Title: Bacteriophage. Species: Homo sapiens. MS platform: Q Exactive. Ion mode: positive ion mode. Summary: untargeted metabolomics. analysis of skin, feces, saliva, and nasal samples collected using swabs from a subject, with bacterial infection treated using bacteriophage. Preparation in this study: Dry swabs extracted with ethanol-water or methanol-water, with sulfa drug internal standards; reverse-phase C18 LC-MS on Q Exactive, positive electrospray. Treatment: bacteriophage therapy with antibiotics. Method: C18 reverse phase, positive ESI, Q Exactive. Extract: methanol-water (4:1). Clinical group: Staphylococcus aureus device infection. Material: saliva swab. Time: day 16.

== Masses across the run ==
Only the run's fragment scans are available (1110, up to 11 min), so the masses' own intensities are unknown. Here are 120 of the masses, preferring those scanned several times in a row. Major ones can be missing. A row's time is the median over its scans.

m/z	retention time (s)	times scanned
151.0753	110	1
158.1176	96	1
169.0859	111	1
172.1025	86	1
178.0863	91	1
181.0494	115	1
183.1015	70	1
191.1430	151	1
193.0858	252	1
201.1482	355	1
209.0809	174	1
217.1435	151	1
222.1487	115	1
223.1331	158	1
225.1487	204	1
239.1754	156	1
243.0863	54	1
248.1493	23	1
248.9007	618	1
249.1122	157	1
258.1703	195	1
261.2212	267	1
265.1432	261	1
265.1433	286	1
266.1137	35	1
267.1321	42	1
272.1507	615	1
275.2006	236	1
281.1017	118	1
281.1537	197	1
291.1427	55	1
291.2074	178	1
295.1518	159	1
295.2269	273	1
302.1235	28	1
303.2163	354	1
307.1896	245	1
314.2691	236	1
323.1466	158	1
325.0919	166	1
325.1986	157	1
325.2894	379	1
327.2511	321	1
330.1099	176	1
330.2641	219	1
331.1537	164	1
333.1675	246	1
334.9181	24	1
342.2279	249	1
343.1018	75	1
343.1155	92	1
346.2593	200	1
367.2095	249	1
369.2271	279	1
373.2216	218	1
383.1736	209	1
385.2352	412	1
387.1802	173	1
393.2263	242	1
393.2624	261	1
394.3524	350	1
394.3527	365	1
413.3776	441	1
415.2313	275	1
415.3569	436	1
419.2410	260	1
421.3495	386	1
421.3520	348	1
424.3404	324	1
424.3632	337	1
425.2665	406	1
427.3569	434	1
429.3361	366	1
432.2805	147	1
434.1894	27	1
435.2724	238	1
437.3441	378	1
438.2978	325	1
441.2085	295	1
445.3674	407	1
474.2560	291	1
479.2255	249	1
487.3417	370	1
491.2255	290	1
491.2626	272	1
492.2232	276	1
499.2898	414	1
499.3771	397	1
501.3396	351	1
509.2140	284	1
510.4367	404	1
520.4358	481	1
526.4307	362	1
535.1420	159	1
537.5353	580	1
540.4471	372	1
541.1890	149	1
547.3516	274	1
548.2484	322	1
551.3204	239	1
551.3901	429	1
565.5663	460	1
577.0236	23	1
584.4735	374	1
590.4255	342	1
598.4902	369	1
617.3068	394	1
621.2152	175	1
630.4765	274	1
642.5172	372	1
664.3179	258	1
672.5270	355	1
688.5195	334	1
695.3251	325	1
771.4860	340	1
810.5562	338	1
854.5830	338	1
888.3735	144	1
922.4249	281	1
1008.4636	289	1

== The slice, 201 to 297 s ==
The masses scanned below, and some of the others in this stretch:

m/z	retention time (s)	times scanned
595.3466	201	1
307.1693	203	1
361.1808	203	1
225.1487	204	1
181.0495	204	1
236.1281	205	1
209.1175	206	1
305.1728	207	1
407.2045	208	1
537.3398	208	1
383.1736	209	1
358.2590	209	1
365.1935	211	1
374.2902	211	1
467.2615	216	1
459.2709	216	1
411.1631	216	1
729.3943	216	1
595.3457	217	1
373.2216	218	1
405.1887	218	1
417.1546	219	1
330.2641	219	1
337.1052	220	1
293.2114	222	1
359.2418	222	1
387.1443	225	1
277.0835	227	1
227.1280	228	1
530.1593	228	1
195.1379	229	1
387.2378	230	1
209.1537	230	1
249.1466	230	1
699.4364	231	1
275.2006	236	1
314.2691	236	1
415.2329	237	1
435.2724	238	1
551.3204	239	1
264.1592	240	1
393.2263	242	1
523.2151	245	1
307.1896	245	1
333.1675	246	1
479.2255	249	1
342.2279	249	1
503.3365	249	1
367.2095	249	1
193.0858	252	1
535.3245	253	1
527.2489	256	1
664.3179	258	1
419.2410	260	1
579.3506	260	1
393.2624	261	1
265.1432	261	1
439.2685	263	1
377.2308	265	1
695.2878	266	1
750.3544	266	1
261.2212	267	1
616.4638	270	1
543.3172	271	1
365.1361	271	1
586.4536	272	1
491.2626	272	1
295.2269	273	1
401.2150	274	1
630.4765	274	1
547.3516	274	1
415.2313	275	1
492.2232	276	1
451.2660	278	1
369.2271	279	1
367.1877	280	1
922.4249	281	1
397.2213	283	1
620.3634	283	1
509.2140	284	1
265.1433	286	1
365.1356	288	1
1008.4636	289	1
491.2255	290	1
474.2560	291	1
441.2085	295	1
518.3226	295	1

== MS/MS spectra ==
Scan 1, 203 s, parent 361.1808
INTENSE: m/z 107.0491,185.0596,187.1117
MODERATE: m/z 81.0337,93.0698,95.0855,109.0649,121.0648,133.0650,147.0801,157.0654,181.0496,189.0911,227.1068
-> Small ions: 121.0648 C8H9O+, 109.0649 C7H9O+, 107.0491 C7H7O+, 95.0855 C7H11+, 93.0698 C7H9+, 81.0337 C5H5O+. Formula candidates: C24H25O3+ 0.20.

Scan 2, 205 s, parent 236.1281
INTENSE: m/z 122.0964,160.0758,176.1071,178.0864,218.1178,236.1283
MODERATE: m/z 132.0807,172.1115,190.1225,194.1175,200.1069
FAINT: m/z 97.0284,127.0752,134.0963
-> C13H18NO3+; most likely C13H17NO3 as [M+H]+. No structure assigned. Estimated probability 0.86.
Annotated peaks: m/z 97.0284 C5H5O2+; m/z 122.0964 C8H12N+; m/z 127.0752 C7H11O2+; m/z 132.0807 C9H10N+; m/z 134.0963 C9H12N+; m/z 160.0758 C10H10NO+ loss of C3H8O2; m/z 172.1115 C12H14N+ loss of CH2O2 + H2O; m/z 176.1071 C11H14NO+ loss of C2H4O2; m/z 178.0864 C10H12NO2+ loss of C3H6O; m/z 190.1225 C12H16NO+ loss of CH2O2; m/z 194.1175 C11H16NO2+ loss of C2H2O; m/z 200.1069 C13H14NO+ loss of 2 H2O; m/z 218.1178 C13H16NO2+ loss of H2O; m/z 236.1283 precursor

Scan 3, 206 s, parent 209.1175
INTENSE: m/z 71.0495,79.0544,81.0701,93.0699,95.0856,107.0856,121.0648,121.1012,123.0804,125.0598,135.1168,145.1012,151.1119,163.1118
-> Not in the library, but it fragments like Dihydroactinidiolide (CC1(C)CCCC2(C)OC(=O)C=C12) offset by +27.9949 = +CO. 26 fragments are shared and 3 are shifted. Likely C12H16O3, observed as [M+H]+. The link is tentative.
Annotated peaks: m/z 71.0495 C4H7O+; m/z 79.0544 C6H7+; m/z 81.0701 C6H9+; m/z 93.0699 C7H9+; m/z 95.0856 C7H11+; m/z 107.0856 C8H11+; m/z 121.0648 C8H9O+ loss of C4H8O2; m/z 121.1012 C9H13+ loss of C3H4O3; m/z 123.0804 C8H11O+ loss of C4H6O2; m/z 125.0598 C7H9O2+ loss of C5H8O; m/z 135.1168 C10H15+ loss of C2H2O3; m/z 145.1012 C11H13+ loss of CH2O2 + H2O; m/z 163.1118 C11H15O+ loss of CH2O2

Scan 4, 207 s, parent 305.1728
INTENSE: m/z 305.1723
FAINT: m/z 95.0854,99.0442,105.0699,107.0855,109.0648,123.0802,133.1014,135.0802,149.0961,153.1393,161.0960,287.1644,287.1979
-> Small ions: 153.1393 C9H17N2+, 149.0961 C10H13O+, 135.0802 C9H11O+, 133.1014 C10H13+, 123.0802 C8H11O+, 109.0648 C7H9O+, 107.0855 C8H11+, 105.0699 C8H9+, 99.0442 C5H7O2+, 95.0854 C7H11+.

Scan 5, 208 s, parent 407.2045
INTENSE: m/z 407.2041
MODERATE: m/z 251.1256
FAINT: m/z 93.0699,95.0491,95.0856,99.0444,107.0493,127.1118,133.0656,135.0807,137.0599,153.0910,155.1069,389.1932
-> Ion formula probably C20H32NaO7+. Estimated probability 0.80.
Annotated peaks: m/z 93.0699 C7H9+; m/z 95.0491 C6H7O+; m/z 95.0856 C7H11+; m/z 99.0444 C5H7O2+; m/z 107.0493 C7H7O+; m/z 127.1118 C8H15O+; m/z 133.0656 C9H9O+; m/z 135.0807 C9H11O+; m/z 137.0599 C8H9O2+; m/z 153.0910 C9H13O2+; m/z 155.1069 C9H15O2+; m/z 251.1256 C12H20NaO4+; m/z 389.1932 C20H30NaO6+ loss of H2O; m/z 407.2041 precursor

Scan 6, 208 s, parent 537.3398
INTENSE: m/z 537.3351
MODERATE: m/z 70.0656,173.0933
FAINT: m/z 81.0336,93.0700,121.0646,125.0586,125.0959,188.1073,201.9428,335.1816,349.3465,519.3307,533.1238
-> Mass differences fit H2O to 519.3307. Small ions: 125.0959 C8H13O+, 121.0646 C8H9O+, 93.0700 C7H9+, 81.0336 C5H5O+, 70.0656 C4H8N+.

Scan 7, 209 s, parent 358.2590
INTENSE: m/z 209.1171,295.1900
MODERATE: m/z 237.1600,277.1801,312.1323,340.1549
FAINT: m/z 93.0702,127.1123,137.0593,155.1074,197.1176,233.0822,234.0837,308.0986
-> Small ions: 127.1123 C8H15O+, 93.0702 C7H9+. Formula candidates: C19H36NO5+ 0.30.

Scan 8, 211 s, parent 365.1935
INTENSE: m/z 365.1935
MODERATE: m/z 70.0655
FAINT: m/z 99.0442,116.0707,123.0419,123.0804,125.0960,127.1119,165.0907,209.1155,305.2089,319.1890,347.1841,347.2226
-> Mass differences fit H2O to 347.1841, CH2O2 to 319.1890. Small ions: 127.1119 C8H15O+, 125.0960 C8H13O+, 123.0804 C8H11O+, 116.0707 C5H10NO2+, 99.0442 C5H7O2+, 70.0655 C4H8N+.

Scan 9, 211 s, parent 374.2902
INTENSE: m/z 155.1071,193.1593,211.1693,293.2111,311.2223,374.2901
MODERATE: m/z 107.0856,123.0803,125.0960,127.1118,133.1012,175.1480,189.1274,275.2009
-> Level 4: C20H40NO5+.
Annotated peaks: m/z 107.0856 C8H11+; m/z 123.0803 C8H11O+; m/z 125.0960 C8H13O+; m/z 127.1118 C8H15O+; m/z 133.1012 C10H13+; m/z 155.1071 C9H15O2+; m/z 175.1480 C13H19+; m/z 189.1274 C13H17O+; m/z 193.1593 C13H21O+; m/z 211.1693 C13H23O2+; m/z 275.2009 C18H27O2+; m/z 293.2111 C18H29O3+; m/z 311.2223 C18H31O4+; m/z 374.2901 precursor

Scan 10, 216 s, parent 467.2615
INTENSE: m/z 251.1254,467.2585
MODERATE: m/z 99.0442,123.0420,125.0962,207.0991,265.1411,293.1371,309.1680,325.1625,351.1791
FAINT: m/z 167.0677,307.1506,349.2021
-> Small ions: 125.0962 C8H13O+, 99.0442 C5H7O2+. Formula candidates: C23H40NaO8+ 0.24.

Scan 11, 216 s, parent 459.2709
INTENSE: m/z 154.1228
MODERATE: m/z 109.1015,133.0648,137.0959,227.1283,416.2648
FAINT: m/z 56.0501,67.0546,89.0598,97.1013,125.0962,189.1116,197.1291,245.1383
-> C22H39N2O8+; most likely C22H38N2O8 as [M+H]+. No structure assigned. Estimated probability 0.90.
Annotated peaks: m/z 56.0501 C3H6N+; m/z 67.0546 C5H7+; m/z 89.0598 C4H9O2+; m/z 97.1013 C7H13+; m/z 109.1015 C8H13+; m/z 125.0962 C8H13O+; m/z 133.0648 C9H9O+; m/z 137.0959 C9H13O+; m/z 154.1228 C9H16NO+; m/z 189.1116 C9H17O4+; m/z 197.1291 C10H17N2O2+; m/z 227.1283 C12H19O4+; m/z 245.1383 C12H21O5+; m/z 416.2648 C21H38NO7+ loss of HNCO

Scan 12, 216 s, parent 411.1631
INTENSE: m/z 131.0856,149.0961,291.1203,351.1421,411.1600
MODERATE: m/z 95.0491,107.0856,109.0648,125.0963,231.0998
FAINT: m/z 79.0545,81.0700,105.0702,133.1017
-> Mass differences fit C2H4O2 to 351.1421, C6H12O6 to 231.0998. Small ions: 149.0961 C10H13O+, 133.1017 C10H13+, 131.0856 C10H11+, 125.0963 C8H13O+, 109.0648 C7H9O+, 107.0856 C8H11+, 105.0702 C8H9+, 95.0491 C6H7O+, 81.0700 C6H9+, 79.0545 C6H7+. Formula candidates: C18H28NaO9+ 0.21.

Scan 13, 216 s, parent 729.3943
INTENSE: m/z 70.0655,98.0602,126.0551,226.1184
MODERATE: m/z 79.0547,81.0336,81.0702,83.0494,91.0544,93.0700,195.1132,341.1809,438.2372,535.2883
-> Small ions: 126.0551 C6H8NO2+, 98.0602 C5H8NO+, 93.0700 C7H9+, 91.0544 C7H7+, 83.0494 C5H7O+, 81.0702 C6H9+, 81.0336 C5H5O+, 79.0547 C6H7+, 70.0655 C4H8N+.

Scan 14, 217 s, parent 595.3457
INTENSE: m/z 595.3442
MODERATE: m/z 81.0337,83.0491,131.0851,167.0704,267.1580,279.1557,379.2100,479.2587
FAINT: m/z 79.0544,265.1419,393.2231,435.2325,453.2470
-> Small ions: 131.0851 C10H11+, 83.0491 C5H7O+, 81.0337 C5H5O+, 79.0544 C6H7+.

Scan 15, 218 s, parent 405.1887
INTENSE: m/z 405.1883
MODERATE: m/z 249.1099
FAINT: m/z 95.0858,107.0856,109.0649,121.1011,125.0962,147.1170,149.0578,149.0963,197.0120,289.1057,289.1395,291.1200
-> C20H30NaO7+; most likely C20H30O7 as [M+Na]+. No structure assigned. Estimated probability 0.78.
Candidates for C20H30O7 [M+Na]+, with the chance of each: Botcinin I, CCCCC(=O)C=CC(=O)OC1C(C)OC2(C)C(O)C(C)C(=O)OC2C1C, p=39%; something else, p=61%
Annotated peaks: m/z 95.0858 C7H11+; m/z 107.0856 C8H11+; m/z 109.0649 C7H9O+; m/z 121.1011 C9H13+; m/z 125.0962 C8H13O+; m/z 147.1170 C11H15+; m/z 149.0578 C7H10NaO2+; m/z 149.0963 C10H13O+; m/z 249.1099 C12H18NaO4+; m/z 289.1057 C14H18NaO5+; m/z 291.1200 C14H20NaO5+; m/z 405.1883 precursor

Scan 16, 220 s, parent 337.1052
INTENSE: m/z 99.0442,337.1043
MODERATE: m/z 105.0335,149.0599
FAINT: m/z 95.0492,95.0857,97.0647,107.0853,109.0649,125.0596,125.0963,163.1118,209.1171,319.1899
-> Ion formula probably C18H18NaO5+. A better scan would help confirm this. Estimated probability 0.77.
Annotated peaks: m/z 95.0492 C6H7O+; m/z 95.0857 C7H11+; m/z 97.0647 C6H9O+; m/z 99.0442 C5H7O2+; m/z 105.0335 C7H5O+; m/z 107.0853 C8H11+; m/z 109.0649 C7H9O+; m/z 125.0596 C7H9O2+; m/z 125.0963 C8H13O+; m/z 149.0599 C9H9O2+; m/z 163.1118 C11H15O+; m/z 337.1043 precursor

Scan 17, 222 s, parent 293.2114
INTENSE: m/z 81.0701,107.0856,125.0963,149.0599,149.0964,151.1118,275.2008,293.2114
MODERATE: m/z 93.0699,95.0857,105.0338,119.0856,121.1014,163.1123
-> Ion formula C18H29O3+; adduct and structure open. Estimated probability 1.00.
Annotated peaks: m/z 81.0701 C6H9+; m/z 93.0699 C7H9+; m/z 95.0857 C7H11+; m/z 105.0338 C7H5O+; m/z 107.0856 C8H11+; m/z 119.0856 C9H11+; m/z 121.1014 C9H13+; m/z 125.0963 C8H13O+; m/z 149.0599 C9H9O2+; m/z 149.0964 C10H13O+; m/z 151.1118 C10H15O+; m/z 163.1123 C11H15O+; m/z 275.2008 C18H27O2+ loss of H2O; m/z 293.2114 precursor

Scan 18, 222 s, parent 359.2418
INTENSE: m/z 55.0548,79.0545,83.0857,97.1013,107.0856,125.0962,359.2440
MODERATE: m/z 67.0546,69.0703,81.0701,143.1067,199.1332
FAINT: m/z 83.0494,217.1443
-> Formula candidates: C19H35O6+ 0.52. The first would be C19H34O6 as [M+H]+. If C19H35O6+: assigned product ions: 217.1443 C11H21O4+, 199.1332 C11H19O3+, 143.1067 C8H15O2+, 125.0962 C8H13O+, 107.0856 C8H11+, 97.1013 C7H13+, 83.0857 C6H11+, 83.0494 C5H7O+, 81.0701 C6H9+, 79.0545 C6H7+, 69.0703 C5H9+, 67.0546 C5H7+, 55.0548 C4H7+.

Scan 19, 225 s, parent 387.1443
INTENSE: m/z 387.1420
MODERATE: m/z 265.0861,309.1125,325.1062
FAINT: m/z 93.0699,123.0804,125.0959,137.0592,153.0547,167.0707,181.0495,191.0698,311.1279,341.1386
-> Ion formula probably C21H23O7+. Estimated probability 0.80.
Annotated peaks: m/z 93.0699 C7H9+; m/z 123.0804 C8H11O+; m/z 125.0959 C8H13O+; m/z 137.0592 C8H9O2+; m/z 153.0547 C8H9O3+; m/z 167.0707 C9H11O3+; m/z 181.0495 C9H9O4+; m/z 191.0698 C11H11O3+; m/z 265.0861 C17H13O3+; m/z 309.1125 C19H17O4+ loss of C2H6O3; m/z 311.1279 C19H19O4+ loss of C2H4O3; m/z 325.1062 C19H17O5+ loss of C2H6O2; m/z 341.1386 C20H21O5+ loss of CH2O2; m/z 387.1420 precursor

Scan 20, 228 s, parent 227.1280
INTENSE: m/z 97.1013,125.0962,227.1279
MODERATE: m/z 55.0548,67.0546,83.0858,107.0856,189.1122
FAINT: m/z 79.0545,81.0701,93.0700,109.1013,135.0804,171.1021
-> Ion formula C12H19O4+; adduct and structure open. Estimated probability 1.00.
Annotated peaks: m/z 55.0548 C4H7+; m/z 67.0546 C5H7+; m/z 79.0545 C6H7+; m/z 81.0701 C6H9+; m/z 83.0858 C6H11+; m/z 93.0700 C7H9+; m/z 97.1013 C7H13+; m/z 107.0856 C8H11+; m/z 109.1013 C8H13+; m/z 125.0962 C8H13O+; m/z 135.0804 C9H11O+ loss of C3H8O3; m/z 171.1021 C9H15O3+ loss of C3H4O; m/z 189.1122 C9H17O4+ loss of C3H2; m/z 227.1279 precursor

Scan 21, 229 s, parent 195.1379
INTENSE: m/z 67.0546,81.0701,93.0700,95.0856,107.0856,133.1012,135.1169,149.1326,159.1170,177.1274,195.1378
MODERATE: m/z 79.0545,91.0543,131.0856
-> Ion formula C12H19O2+; adduct and structure open. Estimated probability 1.00.
Annotated peaks: m/z 67.0546 C5H7+; m/z 79.0545 C6H7+; m/z 81.0701 C6H9+; m/z 91.0543 C7H7+; m/z 93.0700 C7H9+; m/z 95.0856 C7H11+; m/z 107.0856 C8H11+ loss of C4H8O2; m/z 131.0856 C10H11+; m/z 133.1012 C10H13+ loss of C2H6O2; m/z 135.1169 C10H15+ loss of C2H4O2; m/z 149.1326 C11H17+ loss of CH2O2; m/z 159.1170 C12H15+ loss of 2 H2O; m/z 177.1274 C12H17O+ loss of H2O; m/z 195.1378 precursor

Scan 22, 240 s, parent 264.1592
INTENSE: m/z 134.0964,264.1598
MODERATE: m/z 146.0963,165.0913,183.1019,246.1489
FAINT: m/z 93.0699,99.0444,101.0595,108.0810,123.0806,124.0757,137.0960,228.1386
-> Ion formula C15H22NO3+; adduct and structure open. Estimated probability 0.99.
Annotated peaks: m/z 93.0699 C7H9+; m/z 99.0444 C5H7O2+; m/z 101.0595 C5H9O2+; m/z 108.0810 C7H10N+; m/z 123.0806 C8H11O+; m/z 124.0757 C7H10NO+; m/z 134.0964 C9H12N+; m/z 137.0960 C9H13O+; m/z 146.0963 C10H12N+; m/z 165.0913 C10H13O2+ loss of C5H9NO; m/z 183.1019 C10H15O3+ loss of C5H7N; m/z 228.1386 C15H18NO+ loss of 2 H2O; m/z 246.1489 C15H20NO2+ loss of H2O; m/z 264.1598 precursor

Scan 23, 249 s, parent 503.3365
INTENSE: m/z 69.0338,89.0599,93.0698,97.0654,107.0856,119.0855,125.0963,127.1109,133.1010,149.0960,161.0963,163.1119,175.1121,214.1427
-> Ion formula probably C30H47O6+. Estimated probability 0.77.
Annotated peaks: m/z 69.0338 C4H5O+; m/z 93.0698 C7H9+; m/z 97.0654 C6H9O+; m/z 107.0856 C8H11+; m/z 119.0855 C9H11+; m/z 125.0963 C8H13O+; m/z 127.1109 C8H15O+; m/z 133.1010 C10H13+; m/z 149.0960 C10H13O+; m/z 161.0963 C11H13O+; m/z 163.1119 C11H15O+; m/z 175.1121 C12H15O+

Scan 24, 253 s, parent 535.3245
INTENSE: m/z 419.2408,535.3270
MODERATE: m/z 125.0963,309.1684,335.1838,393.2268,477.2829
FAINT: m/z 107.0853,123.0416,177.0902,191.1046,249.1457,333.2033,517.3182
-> Ion formula probably C28H48NaO8+. Estimated probability 0.55.
Annotated peaks: m/z 107.0853 C8H11+; m/z 123.0416 C5H8NaO2+; m/z 125.0963 C8H13O+; m/z 177.0902 C11H13O2+; m/z 191.1046 C10H16NaO2+; m/z 249.1457 C13H22NaO3+; m/z 309.1684 C15H26NaO5+; m/z 333.2033 C18H30NaO4+; m/z 335.1838 C17H28NaO5+; m/z 393.2268 C22H33O6+; m/z 419.2408 C22H36NaO6+; m/z 477.2829 C25H42NaO7+ loss of C3H6O; m/z 535.3270 precursor

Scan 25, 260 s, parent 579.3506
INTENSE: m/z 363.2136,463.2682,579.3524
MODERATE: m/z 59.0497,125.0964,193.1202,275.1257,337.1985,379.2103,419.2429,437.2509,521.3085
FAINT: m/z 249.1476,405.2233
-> Ion formula probably C30H52NaO9+. Another ion of the same compound would help confirm this. Estimated probability 0.83.
Annotated peaks: m/z 59.0497 C3H7O+; m/z 125.0964 C8H13O+; m/z 193.1202 C10H18NaO2+; m/z 275.1257 C14H20NaO4+; m/z 337.1985 C17H30NaO5+; m/z 363.2136 C19H32NaO5+; m/z 437.2509 C22H38NaO7+; m/z 463.2682 C24H40NaO7+; m/z 521.3085 C27H46NaO8+ loss of C3H6O; m/z 579.3524 precursor

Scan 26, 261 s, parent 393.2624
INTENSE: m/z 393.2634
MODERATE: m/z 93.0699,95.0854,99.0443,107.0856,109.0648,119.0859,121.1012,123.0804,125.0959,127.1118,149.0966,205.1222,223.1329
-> Ion formula C23H37O5+; adduct and structure open. Estimated probability 0.98.
Annotated peaks: m/z 93.0699 C7H9+; m/z 95.0854 C7H11+; m/z 99.0443 C5H7O2+; m/z 107.0856 C8H11+; m/z 109.0648 C7H9O+; m/z 119.0859 C9H11+; m/z 121.1012 C9H13+; m/z 123.0804 C8H11O+; m/z 125.0959 C8H13O+; m/z 127.1118 C8H15O+; m/z 149.0966 C10H13O+; m/z 205.1222 C13H17O2+; m/z 223.1329 C13H19O3+; m/z 393.2634 precursor

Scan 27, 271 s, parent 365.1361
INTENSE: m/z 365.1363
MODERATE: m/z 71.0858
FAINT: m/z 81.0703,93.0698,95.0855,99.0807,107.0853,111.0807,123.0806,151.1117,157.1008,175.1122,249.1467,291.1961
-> Ion formula probably C20H22NaO5+. A better scan would help confirm this. Estimated probability 0.76.
Annotated peaks: m/z 71.0858 C5H11+; m/z 81.0703 C6H9+; m/z 93.0698 C7H9+; m/z 95.0855 C7H11+; m/z 99.0807 C6H11O+; m/z 107.0853 C8H11+; m/z 111.0807 C7H11O+; m/z 123.0806 C8H11O+; m/z 151.1117 C10H15O+; m/z 157.1008 C12H13+; m/z 175.1122 C12H15O+; m/z 365.1363 precursor

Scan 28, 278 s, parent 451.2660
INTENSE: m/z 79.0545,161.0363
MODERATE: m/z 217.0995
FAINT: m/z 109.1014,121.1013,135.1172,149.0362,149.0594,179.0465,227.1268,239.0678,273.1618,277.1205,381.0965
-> Small ions: 79.0545 C6H7+. Formula candidates: C23H40NaO7+ 0.14.

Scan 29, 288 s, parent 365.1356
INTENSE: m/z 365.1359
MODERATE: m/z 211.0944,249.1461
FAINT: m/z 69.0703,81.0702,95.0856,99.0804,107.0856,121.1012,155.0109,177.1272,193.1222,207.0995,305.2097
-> Ion formula probably C20H22NaO5+. Another ion of the same compound would help confirm this. Estimated probability 0.57.
Annotated peaks: m/z 69.0703 C5H9+; m/z 81.0702 C6H9+; m/z 95.0856 C7H11+; m/z 99.0804 C6H11O+; m/z 107.0856 C8H11+; m/z 121.1012 C9H13+; m/z 177.1272 C12H17O+; m/z 193.1222 C12H17O2+; m/z 207.0995 C10H16NaO3+; m/z 211.0944 C9H16NaO4+; m/z 365.1359 precursor

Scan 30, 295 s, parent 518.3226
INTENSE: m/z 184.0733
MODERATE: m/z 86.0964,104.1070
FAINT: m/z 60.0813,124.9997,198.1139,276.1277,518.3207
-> Level 3: LPC 18:3 | C26H48NO7P | [M+H]+.
Annotated peaks: m/z 86.0964 C5H12N+; m/z 104.1070 C5H14NO+; m/z 184.0733 C5H15NO4P+; m/z 518.3207 precursor

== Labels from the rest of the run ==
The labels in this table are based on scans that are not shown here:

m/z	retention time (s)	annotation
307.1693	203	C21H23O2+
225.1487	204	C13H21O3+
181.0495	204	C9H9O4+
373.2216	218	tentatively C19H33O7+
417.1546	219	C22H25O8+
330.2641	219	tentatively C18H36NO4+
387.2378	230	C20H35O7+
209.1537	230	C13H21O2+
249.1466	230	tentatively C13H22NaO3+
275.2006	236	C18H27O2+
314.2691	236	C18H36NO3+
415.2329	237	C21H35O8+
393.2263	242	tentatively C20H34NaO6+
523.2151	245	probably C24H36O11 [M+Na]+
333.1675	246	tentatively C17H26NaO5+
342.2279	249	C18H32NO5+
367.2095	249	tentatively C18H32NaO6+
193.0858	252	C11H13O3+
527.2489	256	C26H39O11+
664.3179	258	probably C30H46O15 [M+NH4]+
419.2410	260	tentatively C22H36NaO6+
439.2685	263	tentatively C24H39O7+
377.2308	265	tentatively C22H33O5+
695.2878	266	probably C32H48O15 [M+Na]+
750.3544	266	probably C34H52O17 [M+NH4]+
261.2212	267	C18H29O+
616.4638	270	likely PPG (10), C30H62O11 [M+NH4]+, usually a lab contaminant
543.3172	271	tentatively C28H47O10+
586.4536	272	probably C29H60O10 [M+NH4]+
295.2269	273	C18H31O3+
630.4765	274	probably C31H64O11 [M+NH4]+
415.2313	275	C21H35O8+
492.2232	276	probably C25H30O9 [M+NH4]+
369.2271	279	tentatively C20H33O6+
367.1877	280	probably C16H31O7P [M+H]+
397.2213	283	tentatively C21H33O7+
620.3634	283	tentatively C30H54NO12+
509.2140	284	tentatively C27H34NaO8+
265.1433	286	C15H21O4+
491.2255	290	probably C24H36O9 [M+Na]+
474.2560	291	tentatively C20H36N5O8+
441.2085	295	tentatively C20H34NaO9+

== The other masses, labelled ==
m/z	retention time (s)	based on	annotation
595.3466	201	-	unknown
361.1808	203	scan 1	unknown
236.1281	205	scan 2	probably C13H17NO3 [M+H]+
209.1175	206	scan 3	probably C12H16O3 [M+H]+
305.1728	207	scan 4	unknown
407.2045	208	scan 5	tentatively C20H32NaO7+
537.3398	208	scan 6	unknown
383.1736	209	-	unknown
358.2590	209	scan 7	unknown
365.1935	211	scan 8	unknown
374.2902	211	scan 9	C20H40NO5+
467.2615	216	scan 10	unknown
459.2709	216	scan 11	probably C22H38N2O8 [M+H]+
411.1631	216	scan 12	unknown
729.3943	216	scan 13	unknown
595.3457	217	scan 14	unknown
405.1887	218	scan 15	probably C20H30O7 [M+Na]+
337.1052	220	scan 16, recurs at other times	tentatively C18H18NaO5+ (perhaps background, or a peak's tail)
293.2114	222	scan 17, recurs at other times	C18H29O3+ (perhaps background, or a peak's tail)
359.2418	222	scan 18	unknown
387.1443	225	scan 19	tentatively C21H23O7+
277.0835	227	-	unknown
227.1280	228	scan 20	C12H19O4+
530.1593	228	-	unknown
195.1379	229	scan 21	C12H19O2+
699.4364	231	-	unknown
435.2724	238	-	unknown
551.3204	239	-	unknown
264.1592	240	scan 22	C15H22NO3+
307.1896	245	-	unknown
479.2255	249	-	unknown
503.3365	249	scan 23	tentatively C30H47O6+
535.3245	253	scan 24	tentatively C28H48NaO8+
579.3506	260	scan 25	tentatively C30H52NaO9+
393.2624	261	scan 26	C23H37O5+
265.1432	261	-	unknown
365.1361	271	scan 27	tentatively C20H22NaO5+
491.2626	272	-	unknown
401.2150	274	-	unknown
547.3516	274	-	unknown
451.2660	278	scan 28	unknown
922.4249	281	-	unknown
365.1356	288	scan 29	tentatively C20H22NaO5+
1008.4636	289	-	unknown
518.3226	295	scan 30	LPC 18:3, C26H48NO7P [M+H]+